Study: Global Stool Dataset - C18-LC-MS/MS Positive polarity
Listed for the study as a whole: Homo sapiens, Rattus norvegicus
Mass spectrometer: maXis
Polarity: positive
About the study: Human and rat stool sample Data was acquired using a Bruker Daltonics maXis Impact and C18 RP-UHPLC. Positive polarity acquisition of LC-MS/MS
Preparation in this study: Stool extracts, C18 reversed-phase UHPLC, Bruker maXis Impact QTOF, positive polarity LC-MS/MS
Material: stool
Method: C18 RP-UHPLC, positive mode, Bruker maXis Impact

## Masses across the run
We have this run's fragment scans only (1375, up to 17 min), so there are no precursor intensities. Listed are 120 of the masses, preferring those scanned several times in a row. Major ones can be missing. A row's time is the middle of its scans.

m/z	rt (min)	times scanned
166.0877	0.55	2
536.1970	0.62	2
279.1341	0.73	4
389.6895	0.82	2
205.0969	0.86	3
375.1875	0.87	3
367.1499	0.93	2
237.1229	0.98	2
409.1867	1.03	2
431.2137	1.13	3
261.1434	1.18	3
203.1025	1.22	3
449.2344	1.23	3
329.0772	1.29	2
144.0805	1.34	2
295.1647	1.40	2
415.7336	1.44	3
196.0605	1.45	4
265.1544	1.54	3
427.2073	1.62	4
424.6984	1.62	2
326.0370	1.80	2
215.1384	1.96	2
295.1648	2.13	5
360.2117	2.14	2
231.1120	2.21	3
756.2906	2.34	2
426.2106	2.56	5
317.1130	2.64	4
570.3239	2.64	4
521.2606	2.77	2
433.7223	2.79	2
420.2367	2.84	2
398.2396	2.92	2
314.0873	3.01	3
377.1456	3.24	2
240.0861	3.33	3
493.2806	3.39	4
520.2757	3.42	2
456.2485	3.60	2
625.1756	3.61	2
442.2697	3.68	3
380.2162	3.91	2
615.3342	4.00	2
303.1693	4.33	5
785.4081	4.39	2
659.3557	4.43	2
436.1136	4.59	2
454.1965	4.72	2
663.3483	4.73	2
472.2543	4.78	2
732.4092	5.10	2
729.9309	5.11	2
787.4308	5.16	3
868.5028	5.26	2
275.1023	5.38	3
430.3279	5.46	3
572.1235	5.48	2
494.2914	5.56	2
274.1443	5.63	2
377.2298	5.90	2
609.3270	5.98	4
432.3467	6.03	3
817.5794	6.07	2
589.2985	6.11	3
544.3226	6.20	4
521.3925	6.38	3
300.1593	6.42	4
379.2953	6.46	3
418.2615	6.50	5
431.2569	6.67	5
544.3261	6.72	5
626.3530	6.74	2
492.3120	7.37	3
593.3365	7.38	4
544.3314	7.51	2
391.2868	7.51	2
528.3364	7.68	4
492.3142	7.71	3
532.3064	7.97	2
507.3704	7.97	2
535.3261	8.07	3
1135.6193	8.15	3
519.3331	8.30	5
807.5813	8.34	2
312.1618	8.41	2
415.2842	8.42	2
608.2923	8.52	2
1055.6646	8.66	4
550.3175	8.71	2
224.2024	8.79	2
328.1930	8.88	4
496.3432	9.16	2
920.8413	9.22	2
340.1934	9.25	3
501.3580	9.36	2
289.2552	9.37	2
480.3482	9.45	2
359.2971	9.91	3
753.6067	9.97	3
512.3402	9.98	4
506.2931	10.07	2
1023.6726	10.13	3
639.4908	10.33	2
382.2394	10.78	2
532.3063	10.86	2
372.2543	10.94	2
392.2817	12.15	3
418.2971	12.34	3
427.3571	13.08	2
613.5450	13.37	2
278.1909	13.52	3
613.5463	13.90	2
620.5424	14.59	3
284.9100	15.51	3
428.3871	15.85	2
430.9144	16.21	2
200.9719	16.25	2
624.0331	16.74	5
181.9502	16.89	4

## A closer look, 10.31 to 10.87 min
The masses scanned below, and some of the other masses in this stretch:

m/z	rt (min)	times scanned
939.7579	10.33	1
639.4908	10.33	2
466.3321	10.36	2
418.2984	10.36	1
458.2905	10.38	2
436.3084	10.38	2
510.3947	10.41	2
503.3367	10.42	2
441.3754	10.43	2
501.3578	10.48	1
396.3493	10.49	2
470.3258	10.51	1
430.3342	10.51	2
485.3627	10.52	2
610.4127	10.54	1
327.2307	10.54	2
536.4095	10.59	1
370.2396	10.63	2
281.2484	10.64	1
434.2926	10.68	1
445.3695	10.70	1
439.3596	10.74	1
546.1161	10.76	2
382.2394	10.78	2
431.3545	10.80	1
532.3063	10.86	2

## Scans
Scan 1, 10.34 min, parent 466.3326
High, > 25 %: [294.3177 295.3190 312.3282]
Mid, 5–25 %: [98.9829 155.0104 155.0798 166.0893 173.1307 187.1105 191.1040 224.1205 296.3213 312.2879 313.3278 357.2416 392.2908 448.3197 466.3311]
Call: A weak lead: LPE O-18:1, C23H48NO6P, [M+H]+.
Fragment ions: m/z 466.3311 C23H49NO6P+ precursor; m/z 448.3197 C23H47NO5P+ (loss of H2O); m/z 392.2908 C20H43NO4P+ (loss of C3H6O2); m/z 357.2416 C16H38O6P+; m/z 312.3282 C20H42NO+; m/z 312.2879 C19H38NO2+; m/z 294.3177 C20H40N+; m/z 187.1105 C13H15O+; m/z 155.0104 C3H8O5P+; m/z 98.9829 H4O4P+

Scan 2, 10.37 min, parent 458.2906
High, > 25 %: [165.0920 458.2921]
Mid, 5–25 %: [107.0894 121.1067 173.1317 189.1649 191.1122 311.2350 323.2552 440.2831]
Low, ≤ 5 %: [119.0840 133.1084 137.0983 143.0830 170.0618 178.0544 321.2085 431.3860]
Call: C25H41NNaO5+; most likely C25H41NO5 as [M+Na]+. No structure assigned. Class: Benzene and substituted derivatives. This ion alone may not settle the call.
Fragment ions: m/z 458.2921 C25H41NNaO5+ precursor; m/z 440.2831 C25H39NNaO4+ (loss of H2O); m/z 323.2552 C18H36NaO3+; m/z 321.2085 C19H29O4+; m/z 189.1649 C14H21+; m/z 170.0618 C11H8NO+; m/z 165.0920 C10H13O2+; m/z 137.0983 C9H13O+

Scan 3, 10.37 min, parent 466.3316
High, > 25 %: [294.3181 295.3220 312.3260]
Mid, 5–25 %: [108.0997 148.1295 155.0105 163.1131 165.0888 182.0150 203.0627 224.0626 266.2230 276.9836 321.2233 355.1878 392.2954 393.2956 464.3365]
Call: Tentative composition C23H49NO6P+. Class: Glycerophospholipids.
Fragment ions: m/z 392.2954 C20H43NO4P+ (loss of C3H6O2); m/z 321.2233 C16H34O4P+; m/z 312.3260 C20H42NO+; m/z 294.3181 C20H40N+; m/z 163.1131 C11H15O+; m/z 155.0105 C3H8O5P+

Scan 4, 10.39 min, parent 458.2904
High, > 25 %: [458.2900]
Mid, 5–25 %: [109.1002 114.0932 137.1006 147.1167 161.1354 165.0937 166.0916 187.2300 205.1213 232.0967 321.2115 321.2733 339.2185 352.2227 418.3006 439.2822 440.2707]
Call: The ion is C25H41NNaO5+. This ion alone may not settle the call.

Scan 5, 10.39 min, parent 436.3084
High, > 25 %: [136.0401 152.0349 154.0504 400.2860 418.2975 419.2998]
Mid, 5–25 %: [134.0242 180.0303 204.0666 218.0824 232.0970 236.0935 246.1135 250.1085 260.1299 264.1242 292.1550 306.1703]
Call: Appears at about the same time as scan 2, and the two masses fit one molecule, C25H41NO5, as [M+Na]+ there and [M+H]+ here. The ion is then C25H42NO5+.
Fragment ions: m/z 418.2975 C25H40NO4+ (loss of H2O); m/z 400.2860 C25H38NO3+ (loss of 2 H2O); m/z 306.1703 C17H24NO4+; m/z 292.1550 C16H22NO4+; m/z 264.1242 C14H18NO4+; m/z 250.1085 C13H16NO4+; m/z 236.0935 C12H14NO4+; m/z 232.0970 C13H14NO3+; m/z 218.0824 C12H12NO3+; m/z 204.0666 C11H10NO3+; m/z 180.0303 C8H6NO4+; m/z 154.0504 C7H8NO3+; m/z 152.0349 C7H6NO3+; m/z 136.0401 C7H6NO2+; m/z 134.0242 C7H4NO2+

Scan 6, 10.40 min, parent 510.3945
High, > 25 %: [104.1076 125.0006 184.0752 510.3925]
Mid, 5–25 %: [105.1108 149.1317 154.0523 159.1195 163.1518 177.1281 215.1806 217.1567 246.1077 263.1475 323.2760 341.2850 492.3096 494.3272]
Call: The ion is C26H57NO6P+.

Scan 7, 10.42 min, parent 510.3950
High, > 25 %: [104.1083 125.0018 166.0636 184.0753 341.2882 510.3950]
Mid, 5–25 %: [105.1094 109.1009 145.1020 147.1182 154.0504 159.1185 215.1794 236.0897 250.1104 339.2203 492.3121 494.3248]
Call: Tentative composition C26H57NO6P+.

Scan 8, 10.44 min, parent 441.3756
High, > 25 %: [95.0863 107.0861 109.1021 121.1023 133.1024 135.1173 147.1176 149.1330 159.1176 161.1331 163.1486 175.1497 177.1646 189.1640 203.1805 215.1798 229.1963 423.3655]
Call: [M+H]+, C30H48O2, C1CC2(C)C=CC(C)(C)CC2C2=CCC3C4(C)CCC(O)C(C)(CO)C4CCC3(C)C12C, Soyaspongenol C [level 2]. Compound class: Lipids and lipid-like molecules / Prenol lipids.
Fragment ions: m/z 423.3655 C30H47O+ (loss of H2O); m/z 229.1963 C17H25+; m/z 215.1798 C16H23+; m/z 203.1805 C15H23+; m/z 189.1640 C14H21+; m/z 177.1646 C13H21+; m/z 175.1497 C13H19+; m/z 163.1486 C12H19+; m/z 161.1331 C12H17+; m/z 159.1176 C12H15+; m/z 149.1330 C11H17+; m/z 147.1176 C11H15+; m/z 135.1173 C10H15+; m/z 133.1024 C10H13+; m/z 121.1023 C9H13+; m/z 109.1021 C8H13+; m/z 107.0861 C8H11+; m/z 95.0863 C7H11+

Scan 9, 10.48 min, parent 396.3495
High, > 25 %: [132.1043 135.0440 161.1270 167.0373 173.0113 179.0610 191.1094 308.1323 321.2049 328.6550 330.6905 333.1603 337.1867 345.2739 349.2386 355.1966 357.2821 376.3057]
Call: Tentative composition C24H46NO3+. A better scan would help confirm this.

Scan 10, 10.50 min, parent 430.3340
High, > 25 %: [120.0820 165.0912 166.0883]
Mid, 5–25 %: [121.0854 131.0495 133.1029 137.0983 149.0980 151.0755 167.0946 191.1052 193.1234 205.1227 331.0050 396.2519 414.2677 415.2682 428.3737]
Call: Tentative composition C27H44NO3+.
Fragment ions: m/z 205.1227 C13H17O2+; m/z 193.1234 C12H17O2+; m/z 191.1052 C12H15O2+; m/z 166.0883 C9H12NO2+; m/z 165.0912 C10H13O2+; m/z 151.0755 C9H11O2+; m/z 149.0980 C10H13O+; m/z 137.0983 C9H13O+; m/z 133.1029 C10H13+; m/z 131.0495 C9H7O+

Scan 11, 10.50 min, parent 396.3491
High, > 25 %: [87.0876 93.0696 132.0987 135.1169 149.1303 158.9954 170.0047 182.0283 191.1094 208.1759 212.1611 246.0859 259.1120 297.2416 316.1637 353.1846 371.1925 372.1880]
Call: Tentative composition C24H46NO3+. A better scan would help confirm this.

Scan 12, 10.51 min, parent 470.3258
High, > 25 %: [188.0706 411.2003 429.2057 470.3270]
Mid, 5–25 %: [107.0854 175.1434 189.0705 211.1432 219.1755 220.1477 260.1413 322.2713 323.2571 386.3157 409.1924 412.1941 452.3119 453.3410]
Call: Tentative composition C27H45NNaO4+. A better scan would help confirm this.

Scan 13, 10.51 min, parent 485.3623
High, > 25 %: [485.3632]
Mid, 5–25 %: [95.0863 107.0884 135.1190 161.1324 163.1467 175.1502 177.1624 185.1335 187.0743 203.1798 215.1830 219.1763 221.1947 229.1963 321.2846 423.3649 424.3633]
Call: Tentative composition C31H49O4+.
Chance of each structure for C31H48O4 [M+H]+: COC(=O)C12CCC3(C)C(CCC4C5(C)CCC(O)C(C)(C)C5CCC43C)C1=C(C(C)C)C(=O)C2 (0.21); none of these (0.79)
Fragment ions: m/z 485.3632 C31H49O4+ precursor; m/z 423.3649 C30H47O+ (loss of CH2O3); m/z 229.1963 C17H25+; m/z 219.1763 C15H23O+; m/z 203.1798 C15H23+; m/z 187.0743 C12H11O2+; m/z 185.1335 C14H17+; m/z 177.1624 C13H21+; m/z 175.1502 C13H19+; m/z 161.1324 C12H17+; m/z 135.1190 C10H15+; m/z 95.0863 C7H11+

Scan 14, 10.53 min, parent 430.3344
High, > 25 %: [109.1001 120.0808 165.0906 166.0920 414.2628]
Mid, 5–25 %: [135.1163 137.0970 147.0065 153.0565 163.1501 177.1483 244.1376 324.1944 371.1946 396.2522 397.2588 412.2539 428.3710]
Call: Tentative composition C27H44NO3+. A better scan would help confirm this.

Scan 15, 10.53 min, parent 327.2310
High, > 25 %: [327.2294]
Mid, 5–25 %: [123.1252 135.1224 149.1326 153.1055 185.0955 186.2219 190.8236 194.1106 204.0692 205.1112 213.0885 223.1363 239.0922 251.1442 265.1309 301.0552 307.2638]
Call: Tentative composition C20H32NaO2+. A better scan would help confirm this.

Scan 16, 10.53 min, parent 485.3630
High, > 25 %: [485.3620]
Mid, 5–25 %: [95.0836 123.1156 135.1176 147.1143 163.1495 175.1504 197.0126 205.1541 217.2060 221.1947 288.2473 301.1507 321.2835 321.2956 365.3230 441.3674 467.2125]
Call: Tentative composition C31H49O4+. A better scan would help confirm this.

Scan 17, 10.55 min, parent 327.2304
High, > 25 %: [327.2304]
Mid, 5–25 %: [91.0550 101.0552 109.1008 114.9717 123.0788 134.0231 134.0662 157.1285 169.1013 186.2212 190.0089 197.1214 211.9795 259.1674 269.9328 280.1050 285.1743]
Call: Tentative composition C20H32NaO2+. A better scan would help confirm this.

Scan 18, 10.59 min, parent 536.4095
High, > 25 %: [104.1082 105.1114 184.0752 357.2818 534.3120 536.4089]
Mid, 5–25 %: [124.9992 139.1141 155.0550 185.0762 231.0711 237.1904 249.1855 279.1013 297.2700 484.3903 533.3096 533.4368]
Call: The ion is C28H59NO6P+. A better scan would help confirm this.

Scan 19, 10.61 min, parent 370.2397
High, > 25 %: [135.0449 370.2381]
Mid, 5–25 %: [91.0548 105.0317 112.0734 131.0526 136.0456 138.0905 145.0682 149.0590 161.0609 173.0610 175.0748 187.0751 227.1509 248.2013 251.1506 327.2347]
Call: Tentative composition C23H32NO3+.
Fragment ions: m/z 370.2381 C23H32NO3+ precursor; m/z 327.2347 C22H31O2+ (loss of HNCO); m/z 248.2013 C16H26NO+; m/z 187.0751 C12H11O2+; m/z 175.0748 C11H11O2+; m/z 173.0610 C11H9O2+; m/z 161.0609 C10H9O2+; m/z 149.0590 C9H9O2+; m/z 138.0905 C8H12NO+; m/z 135.0449 C8H7O2+; m/z 91.0548 C7H7+

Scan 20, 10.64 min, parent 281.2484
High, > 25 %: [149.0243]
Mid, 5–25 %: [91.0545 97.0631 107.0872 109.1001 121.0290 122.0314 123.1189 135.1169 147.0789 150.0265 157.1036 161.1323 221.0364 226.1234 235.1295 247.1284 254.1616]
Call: The ion is C18H33O2+. A better scan would help confirm this. Much of the strong signal is not assigned to this ion.

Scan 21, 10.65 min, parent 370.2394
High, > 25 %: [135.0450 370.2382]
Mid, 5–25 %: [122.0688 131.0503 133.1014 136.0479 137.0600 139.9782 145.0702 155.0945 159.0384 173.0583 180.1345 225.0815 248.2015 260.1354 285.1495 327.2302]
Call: Tentative composition C23H32NO3+.
Fragment ions: m/z 370.2382 C23H32NO3+ precursor; m/z 327.2302 C22H31O2+ (loss of HNCO); m/z 285.1495 C18H21O3+ (loss of C5H11N); m/z 248.2015 C16H26NO+; m/z 137.0600 C8H9O2+; m/z 135.0450 C8H7O2+; m/z 133.1014 C10H13+; m/z 131.0503 C9H7O+

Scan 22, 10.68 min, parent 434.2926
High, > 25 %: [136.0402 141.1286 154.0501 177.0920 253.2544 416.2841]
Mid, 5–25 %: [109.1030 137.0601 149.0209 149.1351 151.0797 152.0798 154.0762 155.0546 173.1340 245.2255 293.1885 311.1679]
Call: Tentative composition C25H40NO5+.
Chance of each structure for C25H39NO5 [M+H]+: 3-Nitrobenzyl 3-oxooctadecanoate, CCCCCCCCCCCCCCCC(=O)CC(=O)OCc1cccc([N+](=O)[O-])c1 (0.23); none of these (0.77)
Fragment ions: m/z 416.2841 C25H38NO4+ (loss of H2O); m/z 253.2544 C17H33O+; m/z 245.2255 C18H29+; m/z 177.0920 C11H13O2+; m/z 173.1340 C13H17+; m/z 154.0501 C7H8NO3+; m/z 141.1286 C9H17O+; m/z 137.0601 C8H9O2+; m/z 136.0402 C7H6NO2+; m/z 109.1030 C8H13+

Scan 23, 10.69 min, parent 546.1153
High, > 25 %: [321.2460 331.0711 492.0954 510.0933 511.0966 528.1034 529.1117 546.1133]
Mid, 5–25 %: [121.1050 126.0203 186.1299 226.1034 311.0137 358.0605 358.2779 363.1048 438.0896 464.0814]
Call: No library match. Candidate ion formulas, none certain: C21H24NO16+, score 0.47. Losses from the precursor: H2O to 528.1034, 2 H2O to 510.0933.

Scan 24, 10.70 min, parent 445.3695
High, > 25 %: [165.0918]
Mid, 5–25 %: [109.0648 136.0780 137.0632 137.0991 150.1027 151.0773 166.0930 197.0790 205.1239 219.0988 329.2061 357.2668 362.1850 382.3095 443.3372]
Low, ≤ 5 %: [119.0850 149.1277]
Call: Tentative composition C29H49O3+.
Fragment ions: m/z 205.1239 C13H17O2+; m/z 165.0918 C10H13O2+; m/z 151.0773 C9H11O2+; m/z 119.0850 C9H11+; m/z 109.0648 C7H9O+

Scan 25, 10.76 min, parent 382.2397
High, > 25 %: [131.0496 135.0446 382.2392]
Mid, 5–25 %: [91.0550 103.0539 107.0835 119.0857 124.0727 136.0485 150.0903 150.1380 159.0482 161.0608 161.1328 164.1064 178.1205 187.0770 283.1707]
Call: C24H32NO3+; most likely C24H31NO3 as [M+H]+. No structure assigned. Class: Benzodioxoles.
Chance of each structure for C24H31NO3 [M+H]+: O=C(C=CC=CCCCCCCC=Cc1ccc2c(c1)OCO2)N1CCCC1 (0.23); O=C(C=CC=CCCCCCC=Cc1ccc2c(c1)OCO2)N1CCCCC1 (in silico) (0.04); none of these (0.73)
Fragment ions: m/z 382.2392 C24H32NO3+ precursor; m/z 283.1707 C19H23O2+ (loss of C5H9NO); m/z 187.0770 C12H11O2+; m/z 164.1064 C10H14NO+; m/z 161.1328 C12H17+; m/z 161.0608 C10H9O2+; m/z 150.0903 C9H12NO+; m/z 135.0446 C8H7O2+; m/z 131.0496 C9H7O+; m/z 119.0857 C9H11+; m/z 103.0539 C8H7+; m/z 91.0550 C7H7+

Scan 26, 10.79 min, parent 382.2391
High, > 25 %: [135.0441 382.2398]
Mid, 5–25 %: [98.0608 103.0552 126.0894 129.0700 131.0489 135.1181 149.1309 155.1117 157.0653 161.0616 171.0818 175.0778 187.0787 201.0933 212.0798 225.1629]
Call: Tentative composition C24H32NO3+. Class: Benzodioxoles.
Fragment ions: m/z 382.2398 C24H32NO3+ precursor; m/z 225.1629 C17H21+; m/z 201.0933 C13H13O2+; m/z 175.0778 C11H11O2+; m/z 171.0818 C12H11O+; m/z 161.0616 C10H9O2+; m/z 157.0653 C11H9O+; m/z 135.1181 C10H15+; m/z 135.0441 C8H7O2+; m/z 131.0489 C9H7O+; m/z 129.0700 C10H9+; m/z 103.0552 C8H7+; m/z 98.0608 C5H8NO+

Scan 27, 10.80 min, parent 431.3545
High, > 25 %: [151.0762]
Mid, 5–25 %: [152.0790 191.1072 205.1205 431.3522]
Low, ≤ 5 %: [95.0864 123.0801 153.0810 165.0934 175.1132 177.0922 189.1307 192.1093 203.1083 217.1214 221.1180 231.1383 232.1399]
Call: C28H47O3+; most likely C28H46O3 as [M+H]+. No structure assigned. Class: Prenol lipids.
Chance of each structure for C28H46O3 [M+H]+: Cc1c(O)cc2c(c1C)OC(C)(C(=O)CCC(C)CCCC(C)CCCC(C)C)CC2 (in silico) (0.08); Cc1c(O)cc2c(c1C)OC(C)(CCCC(C)CCCC(C)CCCC(C)C)CC2=O (0.04); none of these (0.88)
Fragment ions: m/z 431.3522 C28H47O3+ precursor; m/z 231.1383 C15H19O2+; m/z 221.1180 C13H17O3+; m/z 217.1214 C14H17O2+; m/z 191.1072 C12H15O2+; m/z 165.0934 C10H13O2+; m/z 151.0762 C9H11O2+

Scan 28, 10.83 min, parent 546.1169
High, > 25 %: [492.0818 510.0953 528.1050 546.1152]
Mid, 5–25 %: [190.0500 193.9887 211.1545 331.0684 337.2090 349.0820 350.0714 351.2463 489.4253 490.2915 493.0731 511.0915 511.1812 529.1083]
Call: Tentative composition C27H20N3O10+.
Chance of each structure for C27H19N3O10 [M+H]+: O=C(O)c1cc(N=C2C=C(Nc3ccc(O)c(C(=O)O)c3)C(=Nc3ccc(O)c(C(=O)O)c3)C=C2O)ccc1O (0.13); none of these (0.87)
Fragment ions: m/z 546.1152 C27H20N3O10+ precursor; m/z 528.1050 C27H18N3O9+ (loss of H2O); m/z 510.0953 C27H16N3O8+ (loss of 2 H2O); m/z 492.0818 C27H14N3O7+ (loss of 3 H2O); m/z 349.0820 C19H13N2O5+; m/z 190.0500 C10H8NO3+

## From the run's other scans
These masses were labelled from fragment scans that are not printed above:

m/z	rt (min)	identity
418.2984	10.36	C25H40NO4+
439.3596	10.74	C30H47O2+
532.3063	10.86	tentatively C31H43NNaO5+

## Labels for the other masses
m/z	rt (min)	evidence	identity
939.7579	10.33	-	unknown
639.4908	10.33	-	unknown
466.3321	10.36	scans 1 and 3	tentatively LPE O-18:1, C23H48NO6P [M+H]+
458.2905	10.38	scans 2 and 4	probably C25H41NO5 [M+Na]+
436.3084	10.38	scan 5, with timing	probably [M+H]+ of the molecule that gives 458.2905 (C25H41NO5)
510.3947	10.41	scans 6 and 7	probably C26H57NO6P+
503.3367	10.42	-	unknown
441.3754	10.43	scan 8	putatively Soyaspongenol C, C30H48O2 [M+H]+
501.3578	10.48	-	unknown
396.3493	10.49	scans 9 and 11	tentatively C24H46NO3+
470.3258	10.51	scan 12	tentatively C27H45NNaO4+
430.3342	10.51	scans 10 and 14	tentatively C27H44NO3+
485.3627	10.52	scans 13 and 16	tentatively C31H49O4+
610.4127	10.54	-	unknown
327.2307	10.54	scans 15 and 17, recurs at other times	tentatively C20H32NaO2+ (perhaps background, or a peak's tail)
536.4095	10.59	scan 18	probably C28H59NO6P+
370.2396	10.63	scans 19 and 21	tentatively C23H32NO3+
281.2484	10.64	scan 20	probably C18H33O2+ (the spectrum may be mixed)
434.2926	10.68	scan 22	tentatively C25H40NO5+
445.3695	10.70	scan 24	tentatively C29H49O3+
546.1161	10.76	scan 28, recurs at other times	tentatively C27H20N3O10+ (perhaps background, or a peak's tail)
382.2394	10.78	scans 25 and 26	probably C24H31NO3 [M+H]+
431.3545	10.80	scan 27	probably C28H46O3 [M+H]+

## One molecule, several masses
- At 10.38 min, 2 masses probably come from one molecule, C25H41NO5: 458.2905 [M+Na]+ and 436.3084 [M+H]+.